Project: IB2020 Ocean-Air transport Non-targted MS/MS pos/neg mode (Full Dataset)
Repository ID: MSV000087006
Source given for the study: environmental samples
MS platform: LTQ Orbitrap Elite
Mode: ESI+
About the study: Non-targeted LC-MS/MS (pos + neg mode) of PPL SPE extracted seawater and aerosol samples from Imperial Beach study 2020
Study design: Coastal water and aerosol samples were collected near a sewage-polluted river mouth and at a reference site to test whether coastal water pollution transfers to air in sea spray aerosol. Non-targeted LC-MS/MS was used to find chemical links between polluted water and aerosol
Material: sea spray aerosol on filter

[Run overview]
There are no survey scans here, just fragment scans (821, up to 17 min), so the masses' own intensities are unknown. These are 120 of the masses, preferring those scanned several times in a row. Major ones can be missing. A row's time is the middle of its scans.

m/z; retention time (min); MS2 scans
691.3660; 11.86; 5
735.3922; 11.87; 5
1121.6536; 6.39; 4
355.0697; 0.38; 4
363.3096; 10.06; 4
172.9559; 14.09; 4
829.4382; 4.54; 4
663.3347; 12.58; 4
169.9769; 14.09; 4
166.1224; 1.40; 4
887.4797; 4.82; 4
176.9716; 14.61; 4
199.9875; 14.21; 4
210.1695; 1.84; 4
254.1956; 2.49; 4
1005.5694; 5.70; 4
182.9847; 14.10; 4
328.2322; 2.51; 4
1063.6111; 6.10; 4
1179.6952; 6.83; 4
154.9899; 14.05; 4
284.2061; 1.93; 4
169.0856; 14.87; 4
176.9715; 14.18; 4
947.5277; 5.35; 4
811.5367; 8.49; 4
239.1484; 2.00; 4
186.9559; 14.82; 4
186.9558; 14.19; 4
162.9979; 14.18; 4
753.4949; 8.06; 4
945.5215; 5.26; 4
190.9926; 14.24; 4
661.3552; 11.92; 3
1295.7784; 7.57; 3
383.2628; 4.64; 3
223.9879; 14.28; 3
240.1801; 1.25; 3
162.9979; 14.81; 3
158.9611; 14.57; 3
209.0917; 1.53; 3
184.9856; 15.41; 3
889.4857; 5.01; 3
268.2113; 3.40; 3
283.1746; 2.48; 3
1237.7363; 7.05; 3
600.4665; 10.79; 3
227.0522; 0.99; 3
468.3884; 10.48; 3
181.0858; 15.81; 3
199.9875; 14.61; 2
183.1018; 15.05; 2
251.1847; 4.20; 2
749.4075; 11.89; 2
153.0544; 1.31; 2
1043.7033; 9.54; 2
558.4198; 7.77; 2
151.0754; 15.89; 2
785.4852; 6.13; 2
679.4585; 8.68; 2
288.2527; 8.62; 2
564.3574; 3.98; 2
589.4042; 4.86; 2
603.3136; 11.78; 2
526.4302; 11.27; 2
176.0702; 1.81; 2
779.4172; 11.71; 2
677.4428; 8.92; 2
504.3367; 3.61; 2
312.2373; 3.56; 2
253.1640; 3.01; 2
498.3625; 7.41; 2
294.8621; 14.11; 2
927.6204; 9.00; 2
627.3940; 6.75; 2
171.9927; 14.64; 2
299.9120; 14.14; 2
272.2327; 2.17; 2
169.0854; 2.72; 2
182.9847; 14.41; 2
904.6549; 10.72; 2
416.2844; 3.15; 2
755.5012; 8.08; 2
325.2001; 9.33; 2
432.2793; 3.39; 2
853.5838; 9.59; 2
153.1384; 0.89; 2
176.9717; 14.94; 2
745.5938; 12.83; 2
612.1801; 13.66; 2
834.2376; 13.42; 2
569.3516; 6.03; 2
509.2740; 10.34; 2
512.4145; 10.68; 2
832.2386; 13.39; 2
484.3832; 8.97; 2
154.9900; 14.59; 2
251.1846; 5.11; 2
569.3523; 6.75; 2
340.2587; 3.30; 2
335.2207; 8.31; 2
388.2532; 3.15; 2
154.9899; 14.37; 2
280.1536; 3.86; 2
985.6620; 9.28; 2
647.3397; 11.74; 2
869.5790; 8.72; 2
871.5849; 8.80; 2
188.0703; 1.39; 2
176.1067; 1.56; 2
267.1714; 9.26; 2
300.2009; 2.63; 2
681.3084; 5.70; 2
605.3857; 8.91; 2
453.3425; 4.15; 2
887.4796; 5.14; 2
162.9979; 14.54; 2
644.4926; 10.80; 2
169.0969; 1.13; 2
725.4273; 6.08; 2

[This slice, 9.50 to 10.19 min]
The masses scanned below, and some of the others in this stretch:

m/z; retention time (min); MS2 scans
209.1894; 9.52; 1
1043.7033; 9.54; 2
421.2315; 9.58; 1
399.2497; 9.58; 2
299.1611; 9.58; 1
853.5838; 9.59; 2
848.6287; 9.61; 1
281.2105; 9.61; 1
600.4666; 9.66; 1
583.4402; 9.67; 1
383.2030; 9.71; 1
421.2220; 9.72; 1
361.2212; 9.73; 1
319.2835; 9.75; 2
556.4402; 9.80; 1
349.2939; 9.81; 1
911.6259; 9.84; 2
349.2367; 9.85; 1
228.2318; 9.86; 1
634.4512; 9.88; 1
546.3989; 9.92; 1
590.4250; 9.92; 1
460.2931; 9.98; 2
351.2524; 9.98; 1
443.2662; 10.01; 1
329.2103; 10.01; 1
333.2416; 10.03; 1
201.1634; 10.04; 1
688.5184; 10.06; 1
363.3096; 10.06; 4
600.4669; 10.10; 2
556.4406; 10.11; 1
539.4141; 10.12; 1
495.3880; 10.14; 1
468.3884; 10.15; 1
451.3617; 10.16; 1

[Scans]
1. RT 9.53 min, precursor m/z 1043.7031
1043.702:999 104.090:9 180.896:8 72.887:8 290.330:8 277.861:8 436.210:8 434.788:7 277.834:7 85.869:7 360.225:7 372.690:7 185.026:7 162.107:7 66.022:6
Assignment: Tentative composition C52H105N2O14P2+. This ion alone may not settle the call.

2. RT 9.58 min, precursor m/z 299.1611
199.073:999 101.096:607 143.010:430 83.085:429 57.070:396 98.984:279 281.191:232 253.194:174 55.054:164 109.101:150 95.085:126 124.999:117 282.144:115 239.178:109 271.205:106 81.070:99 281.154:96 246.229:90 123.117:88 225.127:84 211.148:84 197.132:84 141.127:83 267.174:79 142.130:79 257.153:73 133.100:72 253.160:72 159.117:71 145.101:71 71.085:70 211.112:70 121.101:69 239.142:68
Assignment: Tentatively Bis(2-butoxyethyl) hydrogen phosphate, CCCCOCCOP(=O)(O)OCCOCCCC (C12H27O6P, [M+H]+).
Fragment ions: 55.054 C4H7+ | 57.070 C4H9+ | 71.085 C5H11+ | 81.070 C6H9+ | 83.085 C6H11+ | 95.085 C7H11+ | 98.984 H4O4P+ | 101.096 C6H13O+ | 109.101 C8H13+ | 121.101 C9H13+ | 123.117 C9H15+ | 124.999 C2H6O4P+ | 133.100 C10H13+ | 141.127 C9H17O+ | 143.010 C2H8O5P+ | 145.101 C11H13+ | 159.117 C12H15+ | 199.073 C6H16O5P+
Chance of each structure for C12H27O6P [M+H]+: Bis(2-butoxyethyl) hydrogen phosphate, CCCCOCCOP(=O)(O)OCCOCCCC: 69% | other: 31%

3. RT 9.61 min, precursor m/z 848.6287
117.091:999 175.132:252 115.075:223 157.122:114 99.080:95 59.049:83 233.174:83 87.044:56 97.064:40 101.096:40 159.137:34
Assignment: Likely CC(O)COC(C)COC(C)COC(C)COC(C)COC(C)COC(C)COC(C)COC(C)COC(C)COC(C)COC(C)COC(C)COC(C)CO (C42H86O15, [M+NH4]+).
Fragment ions: 59.049 C3H7O+ | 87.044 C4H7O2+ | 99.080 C6H11O+ | 115.075 C6H11O2+ | 117.091 C6H13O2+ | 157.122 C9H17O2+ | 175.132 C9H19O3+ | 233.174 C12H25O4+
Chance of each structure for C42H86O15 [M+NH4]+: CC(O)COC(C)COC(C)COC(C)COC(C)COC(C)COC(C)COC(C)COC(C)COC(C)COC(C)COC(C)COC(C)COC(C)CO: 78% | other: 22%

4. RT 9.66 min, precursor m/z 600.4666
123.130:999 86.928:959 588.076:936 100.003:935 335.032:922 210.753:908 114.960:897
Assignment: The ion is C30H66NO10+. This scan alone may not settle the call.

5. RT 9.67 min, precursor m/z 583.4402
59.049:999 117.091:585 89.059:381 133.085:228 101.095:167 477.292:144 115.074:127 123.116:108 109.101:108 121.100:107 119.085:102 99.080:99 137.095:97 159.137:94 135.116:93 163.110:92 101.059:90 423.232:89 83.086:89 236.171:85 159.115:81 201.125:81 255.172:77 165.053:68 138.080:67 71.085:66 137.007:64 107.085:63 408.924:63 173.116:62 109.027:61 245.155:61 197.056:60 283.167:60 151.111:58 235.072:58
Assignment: Likely formula C30H62O10 ([M+H]+, ion C30H63O10+). Likely class: Organooxygen compounds.
Fragment ions: 59.049 C3H7O+ | 71.085 C5H11+ | 83.086 C6H11+ | 89.059 C4H9O2+ | 99.080 C6H11O+ | 101.059 C5H9O2+ | 101.095 C6H13O+ | 107.085 C8H11+ | 109.101 C8H13+ | 115.074 C6H11O2+ | 117.091 C6H13O2+ | 119.085 C9H11+ | 121.100 C9H13+ | 123.116 C9H15+ | 133.085 C6H13O3+ | 135.116 C10H15+ | 137.007 C3H5O6+ | 137.095 C9H13O+ | 151.111 C10H15O+ | 159.115 C12H15+ | 159.137 C9H19O2+ | 163.110 C11H15O+ | 165.053 C9H9O3+ | 173.116 C9H17O3+ | 283.167 C19H23O2+
Chance of each structure for C30H62O10 [M+H]+: CC(O)COC(C)COC(C)COC(C)COC(C)COC(C)COC(C)COC(C)COC(C)COC(C)C (in silico): 13% | CCCCCCCCCCOCC(C)OCC(C)OCCOCCOCCOCCOCCOCCOCCO: 6% | other: 81%

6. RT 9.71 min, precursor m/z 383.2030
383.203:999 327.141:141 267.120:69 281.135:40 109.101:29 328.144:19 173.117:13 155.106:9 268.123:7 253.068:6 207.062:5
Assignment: Likely Tributyl citrate, CCCCOC(=O)CC(O)(CC(=O)OCCCC)C(=O)OCCCC (C18H32O7, [M+Na]+). Likely class: Carboxylic acids and derivatives.
Fragment ions: 109.101 C8H13+ | 155.106 C9H15O2+ | 173.117 C9H17O3+ | 267.120 C12H20NaO5+ | 281.135 C13H22NaO5+ | 327.141 C14H24NaO7+ (C4H8 lost) | 383.203 C18H32NaO7+ (precursor)
Chance of each structure for C18H32O7 [M+Na]+: Tributyl citrate, CCCCOC(=O)CC(O)(CC(=O)OCCCC)C(=O)OCCCC: 86% | tris(2-methylpropyl) 2-hydroxypropane-1,2,3-tricarboxylate, CC(C)COC(=O)CC(O)(CC(=O)OCC(C)C)C(=O)OCC(C)C: 6% | other: 8%

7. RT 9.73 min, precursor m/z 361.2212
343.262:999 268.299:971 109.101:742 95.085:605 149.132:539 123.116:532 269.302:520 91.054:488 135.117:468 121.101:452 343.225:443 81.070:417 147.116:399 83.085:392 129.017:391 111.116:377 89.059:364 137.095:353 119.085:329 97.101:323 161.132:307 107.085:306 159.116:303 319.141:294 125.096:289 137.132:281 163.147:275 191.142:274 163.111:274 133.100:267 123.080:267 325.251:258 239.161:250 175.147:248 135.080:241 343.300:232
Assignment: Comes out with scan 6, and the two masses fit one molecule, C18H32O7, as [M+Na]+ there and [M+H]+ here. Going by this scan only: Fragments with one fitting formula: 163.147 C12H19+, 161.132 C12H17+, 149.132 C11H17+, 147.116 C11H15+, 137.132 C10H17+, 137.095 C9H13O+, 135.117 C10H15+, 135.080 C9H11O+, 125.096 C8H13O+, 123.116 C9H15+, 123.080 C8H11O+, 121.101 C9H13+, 119.085 C9H11+, 111.116 C8H15+, 109.101 C8H13+, 107.085 C8H11+, 97.101 C7H13+, 95.085 C7H11+, 91.054 C7H7+, 89.059 C4H9O2+, 83.085 C6H11+, 81.070 C6H9+. Possible markers: 91.054 (benzyl or tropylium), 89.059 (polyethylene glycol unit).

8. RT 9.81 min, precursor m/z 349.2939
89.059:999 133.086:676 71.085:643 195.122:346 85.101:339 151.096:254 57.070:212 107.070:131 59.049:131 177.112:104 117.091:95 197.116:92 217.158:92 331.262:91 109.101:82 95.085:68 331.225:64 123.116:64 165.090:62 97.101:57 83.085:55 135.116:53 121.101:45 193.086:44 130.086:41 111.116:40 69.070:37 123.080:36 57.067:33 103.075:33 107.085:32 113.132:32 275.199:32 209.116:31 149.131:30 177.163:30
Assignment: Tentatively 2-[2-[2-(2-undecoxyethoxy)ethoxy]ethoxy]ethanol, CCCCCCCCCCCOCCOCCOCCOCCO or a related isomer (C19H40O5, [M+H]+).
Fragment ions: 57.070 C4H9+ | 59.049 C3H7O+ | 71.085 C5H11+ | 83.085 C6H11+ | 85.101 C6H13+ | 95.085 C7H11+ | 97.101 C7H13+ | 107.070 C4H11O3+ | 109.101 C8H13+ | 117.091 C6H13O2+ | 121.101 C9H13+ | 123.116 C9H15+ | 135.116 C10H15+ | 151.096 C6H15O4+ | 195.122 C8H19O5+

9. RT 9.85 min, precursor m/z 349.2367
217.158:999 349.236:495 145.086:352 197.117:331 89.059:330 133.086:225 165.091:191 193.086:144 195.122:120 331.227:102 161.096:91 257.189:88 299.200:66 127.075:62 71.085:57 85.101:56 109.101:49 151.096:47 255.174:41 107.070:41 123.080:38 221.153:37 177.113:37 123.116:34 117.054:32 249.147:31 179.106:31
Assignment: Tentatively COC(=O)CC1(C)CCC2(O1)C(C)=CC(=O)C1C(C)(C)CCCC12C (C21H32O4, [M+H]+).
Fragment ions: 71.085 C5H11+ | 85.101 C6H13+ | 107.070 C4H11O3+ | 109.101 C8H13+ | 127.075 C7H11O2+ | 145.086 C7H13O3+ | 151.096 C6H15O4+ | 161.096 C11H13O+ | 165.091 C10H13O2+ | 193.086 C11H13O3+ | 197.117 C11H17O3+ | 217.158 C15H21O+ | 255.174 C18H23O+ | 257.189 C18H25O+ (C3H8O3 lost) | 299.200 C20H27O2+ | 331.227 C21H31O3+ (H2O lost) | 349.236 C21H33O4+ (precursor)
Chance of each structure for C21H32O4 [M+H]+: COC(=O)CC1(C)CCC2(O1)C(C)=CC(=O)C1C(C)(C)CCCC12C: 59% | other: 41%

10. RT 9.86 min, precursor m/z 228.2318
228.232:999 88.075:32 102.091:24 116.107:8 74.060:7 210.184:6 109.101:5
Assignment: Likely Tetradecanamide, CCCCCCCCCCCCCC(N)=O or a close isomer (C14H29NO, [M+H]+).
Fragment ions: 74.060 C3H8NO+ | 88.075 C4H10NO+ | 102.091 C5H12NO+ | 109.101 C8H13+ | 116.107 C6H14NO+ | 228.232 C14H30NO+ (precursor)

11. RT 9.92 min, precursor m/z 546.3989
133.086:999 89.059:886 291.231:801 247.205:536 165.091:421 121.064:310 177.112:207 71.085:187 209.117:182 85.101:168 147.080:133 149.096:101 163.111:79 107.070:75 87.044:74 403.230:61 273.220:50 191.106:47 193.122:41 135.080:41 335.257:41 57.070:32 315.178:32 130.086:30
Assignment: Tentatively CCCCCCCCCc1ccc(OCCOCCOCCOCCOCCOCCOCCO)cc1 or a related isomer (C29H52O8, [M+NH4]+).
Fragment ions: 71.085 C5H11+ | 85.101 C6H13+ | 87.044 C4H7O2+ | 107.070 C4H11O3+ | 121.064 C8H9O+ | 135.080 C9H11O+ | 147.080 C10H11O+ | 149.096 C10H13O+ | 163.111 C11H15O+ | 165.091 C10H13O2+ | 191.106 C12H15O2+ | 193.122 C12H17O2+ | 209.117 C12H17O3+ | 247.205 C17H27O+ | 273.220 C19H29O+ | 291.231 C19H31O2+ | 403.230 C20H35O8+
Chance of each structure for C29H52O8 [M+NH4]+: CCCCCCCCCc1ccc(OCCOCCOCCOCCOCCOCCOCCO)cc1: 22% | CCCCCCC(C)(C)c1ccc(OCCOCCOCCOCCOCCOCCOCCO)cc1: 18% | other: 60%

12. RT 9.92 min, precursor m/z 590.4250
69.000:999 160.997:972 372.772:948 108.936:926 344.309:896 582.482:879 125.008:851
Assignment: The ion is C31H60NO9+. This scan alone may not settle the call.

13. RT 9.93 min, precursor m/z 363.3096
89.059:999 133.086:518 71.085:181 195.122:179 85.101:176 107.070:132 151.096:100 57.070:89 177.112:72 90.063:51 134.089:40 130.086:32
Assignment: Tentatively 3,6,9,12-Tetraoxatetracosan-1-ol, CCCCCCCCCCCCOCCOCCOCCOCCO or a related isomer (C20H42O5, [M+H]+). Likely class: Organooxygen compounds.
Fragment ions: 57.070 C4H9+ | 71.085 C5H11+ | 85.101 C6H13+ | 107.070 C4H11O3+ | 151.096 C6H15O4+ | 195.122 C8H19O5+

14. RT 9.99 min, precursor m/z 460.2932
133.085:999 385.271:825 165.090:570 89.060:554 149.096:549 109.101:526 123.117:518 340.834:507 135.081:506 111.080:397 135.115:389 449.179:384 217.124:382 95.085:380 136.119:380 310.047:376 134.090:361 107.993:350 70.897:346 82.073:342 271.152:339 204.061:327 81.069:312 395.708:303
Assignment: Tentative composition C20H46NO8S+. This spectrum alone may not be enough to confirm it.
Fragment ions: 81.069 C6H9+ | 89.060 C4H9O2+ | 95.085 C7H11+ | 109.101 C8H13+ | 111.080 C7H11O+ | 123.117 C9H15+ | 133.085 C6H13O3+ | 135.081 C9H11O+ | 149.096 C10H13O+ | 165.090 C10H13O2+ | 217.124 C11H21O2S+

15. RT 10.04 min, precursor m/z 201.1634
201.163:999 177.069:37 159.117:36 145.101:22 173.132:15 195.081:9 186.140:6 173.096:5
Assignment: The ion is C15H21+.
Fragment ions: 145.101 C11H13+ (C4H8 lost) | 159.117 C12H15+ (C3H6 lost) | 173.132 C13H17+ (C2H4 lost) | 186.140 C14H18+• | 201.163 C15H21+ (precursor)

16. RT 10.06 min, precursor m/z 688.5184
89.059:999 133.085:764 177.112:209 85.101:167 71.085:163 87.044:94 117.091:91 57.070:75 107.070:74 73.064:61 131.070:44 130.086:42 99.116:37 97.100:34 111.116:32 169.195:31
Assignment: Tentatively CCCCCCCCCCCCOCCOCCOCCOCCOCCOCCOCCOCCOCCOCCOCCO or a related isomer (C34H70O12, [M+NH4]+).
Fragment ions: 57.070 C4H9+ | 71.085 C5H11+ | 73.064 C4H9O+ | 85.101 C6H13+ | 87.044 C4H7O2+ | 89.059 C4H9O2+ | 107.070 C4H11O3+ | 117.091 C6H13O2+ | 131.070 C6H11O3+ | 133.085 C6H13O3+ | 177.112 C8H17O4+

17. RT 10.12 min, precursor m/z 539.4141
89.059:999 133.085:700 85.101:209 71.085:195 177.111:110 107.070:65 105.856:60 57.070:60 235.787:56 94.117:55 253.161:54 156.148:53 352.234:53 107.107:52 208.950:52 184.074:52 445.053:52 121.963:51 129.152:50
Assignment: Tentatively Octaethylene glycol monododecyl ether, CCCCCCCCCCCCOCCOCCOCCOCCOCCOCCOCCOCCO or a related isomer (C28H58O9, [M+H]+). Likely class: Organooxygen compounds.
Fragment ions: 57.070 C4H9+ | 71.085 C5H11+ | 85.101 C6H13+ | 89.059 C4H9O2+ | 107.070 C4H11O3+ | 133.085 C6H13O3+ | 177.111 C8H17O4+

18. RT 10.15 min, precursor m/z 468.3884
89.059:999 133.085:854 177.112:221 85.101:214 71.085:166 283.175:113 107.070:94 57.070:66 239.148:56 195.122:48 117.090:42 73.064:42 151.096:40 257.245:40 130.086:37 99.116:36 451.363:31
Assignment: Likely formula C24H50O7 ([M+NH4]+, ion C24H54NO7+).
Fragment ions: 57.070 C4H9+ | 71.085 C5H11+ | 73.064 C4H9O+ | 85.101 C6H13+ | 107.070 C4H11O3+ | 117.090 C6H13O2+ | 151.096 C6H15O4+ | 195.122 C8H19O5+ | 239.148 C10H23O6+ | 283.175 C12H27O7+
Chance of each structure for C24H50O7 [M+NH4]+: Hexaethylene glycol monododecyl ether, CCCCCCCCCCCCOCCOCCOCCOCCOCCOCCO: 38% | CCCCCCCCCCC(C)OCCOCCOCCOCCOCCOCCO (in silico): 5% | other: 57%

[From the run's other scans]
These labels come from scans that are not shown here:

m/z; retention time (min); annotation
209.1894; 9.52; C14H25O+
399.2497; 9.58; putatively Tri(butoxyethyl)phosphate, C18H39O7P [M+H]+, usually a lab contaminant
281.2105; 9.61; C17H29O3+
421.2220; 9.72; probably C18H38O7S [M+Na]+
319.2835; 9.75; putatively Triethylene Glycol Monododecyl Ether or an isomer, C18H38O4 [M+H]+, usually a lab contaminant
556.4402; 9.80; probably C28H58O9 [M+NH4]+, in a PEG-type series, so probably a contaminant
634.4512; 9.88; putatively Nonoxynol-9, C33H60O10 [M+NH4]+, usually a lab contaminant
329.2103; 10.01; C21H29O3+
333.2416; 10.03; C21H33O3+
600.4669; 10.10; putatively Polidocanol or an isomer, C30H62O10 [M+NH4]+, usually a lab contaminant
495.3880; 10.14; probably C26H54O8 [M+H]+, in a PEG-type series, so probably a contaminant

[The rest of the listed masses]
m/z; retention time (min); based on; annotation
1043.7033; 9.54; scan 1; tentatively C52H105N2O14P2+
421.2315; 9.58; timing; probably [M+Na]+ of the molecule that gives 399.2497 (putatively Tri(butoxyethyl)phosphate), usually a lab contaminant
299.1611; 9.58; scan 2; tentatively Bis(2-butoxyethyl) hydrogen phosphate, C12H27O6P [M+H]+, usually a lab contaminant
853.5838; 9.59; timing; probably [M+Na]+ of the molecule that gives 848.6287 (C42H86O15), usually a lab contaminant
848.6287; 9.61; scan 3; likely CC(O)COC(C)COC(C)COC(C)COC(C)COC(C)COC(C)COC(C)COC(C)COC(C)COC(C)COC(C)COC(C)COC(C)CO, C42H86O15 [M+NH4]+, usually a lab contaminant
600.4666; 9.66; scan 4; probably C30H66NO10+, in a PEG-type series, so probably a contaminant
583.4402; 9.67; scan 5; probably C30H62O10 [M+H]+, in a PEG-type series, so probably a contaminant
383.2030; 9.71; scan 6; likely Tributyl citrate, C18H32O7 [M+Na]+, usually a lab contaminant
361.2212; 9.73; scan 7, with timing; probably [M+H]+ of the molecule that gives 383.2030 (likely Tributyl citrate), usually a lab contaminant
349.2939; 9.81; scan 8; tentatively 2-[2-[2-(2-undecoxyethoxy)ethoxy]ethoxy]ethanol or an isomer, C19H40O5 [M+H]+, usually a lab contaminant
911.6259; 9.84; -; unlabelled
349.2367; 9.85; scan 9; tentatively COC(=O)CC1(C)CCC2(O1)C(C)=CC(=O)C1C(C)(C)CCCC12C, C21H32O4 [M+H]+
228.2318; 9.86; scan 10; likely Tetradecanamide or an isomer, C14H29NO [M+H]+, usually a lab contaminant
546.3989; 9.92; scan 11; tentatively CCCCCCCCCc1ccc(OCCOCCOCCOCCOCCOCCOCCO)cc1 or an isomer, C29H52O8 [M+NH4]+, usually a lab contaminant
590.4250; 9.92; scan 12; probably C31H60NO9+
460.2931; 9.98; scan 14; tentatively C20H46NO8S+
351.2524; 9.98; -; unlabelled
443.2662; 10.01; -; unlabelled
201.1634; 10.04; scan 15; C15H21+
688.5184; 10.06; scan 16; tentatively CCCCCCCCCCCCOCCOCCOCCOCCOCCOCCOCCOCCOCCOCCOCCO or an isomer, C34H70O12 [M+NH4]+, usually a lab contaminant
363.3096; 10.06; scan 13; tentatively 3,6,9,12-Tetraoxatetracosan-1-ol or an isomer, C20H42O5 [M+H]+, usually a lab contaminant
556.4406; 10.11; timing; probably [M+NH4]+ of the molecule that gives 539.4141 (tentatively Octaethylene glycol monododecyl ether or an isomer), usually a lab contaminant
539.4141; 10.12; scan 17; tentatively Octaethylene glycol monododecyl ether or an isomer, C28H58O9 [M+H]+, usually a lab contaminant
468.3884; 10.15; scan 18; probably C24H50O7 [M+NH4]+, in a PEG-type series, so probably a contaminant
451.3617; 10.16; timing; probably [M+H]+ of the molecule that gives 468.3884 (C24H50O7), in a PEG-type series, so probably a contaminant

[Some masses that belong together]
- At 9.58 min, 2 masses probably come from one molecule, putatively Tri(butoxyethyl)phosphate (C18H39O7P), usually a lab contaminant: 399.2497 [M+H]+ and 421.2315 [M+Na]+.
- At 9.61 min, 2 masses probably come from one molecule, likely CC(O)COC(C)COC(C)COC(C)COC(C)COC(C)COC(C)COC(C)COC(C)COC(C)COC(C)COC(C)COC(C)COC(C)CO (C42H86O15), usually a lab contaminant: 848.6287 [M+NH4]+ and 853.5838 [M+Na]+.
- At 9.71 min, 2 masses probably come from one molecule, likely Tributyl citrate (C18H32O7), usually a lab contaminant: 383.2030 [M+Na]+ and 361.2212 [M+H]+.
- At 10.12 min, 2 masses probably come from one molecule, tentatively Octaethylene glycol monododecyl ether or an isomer (C28H58O9), usually a lab contaminant: 539.4141 [M+H]+ and 556.4406 [M+NH4]+.
- At 10.15 min, 2 masses probably come from one molecule, C24H50O7, in a PEG-type series, so probably a contaminant: 468.3884 [M+NH4]+ and 451.3617 [M+H]+.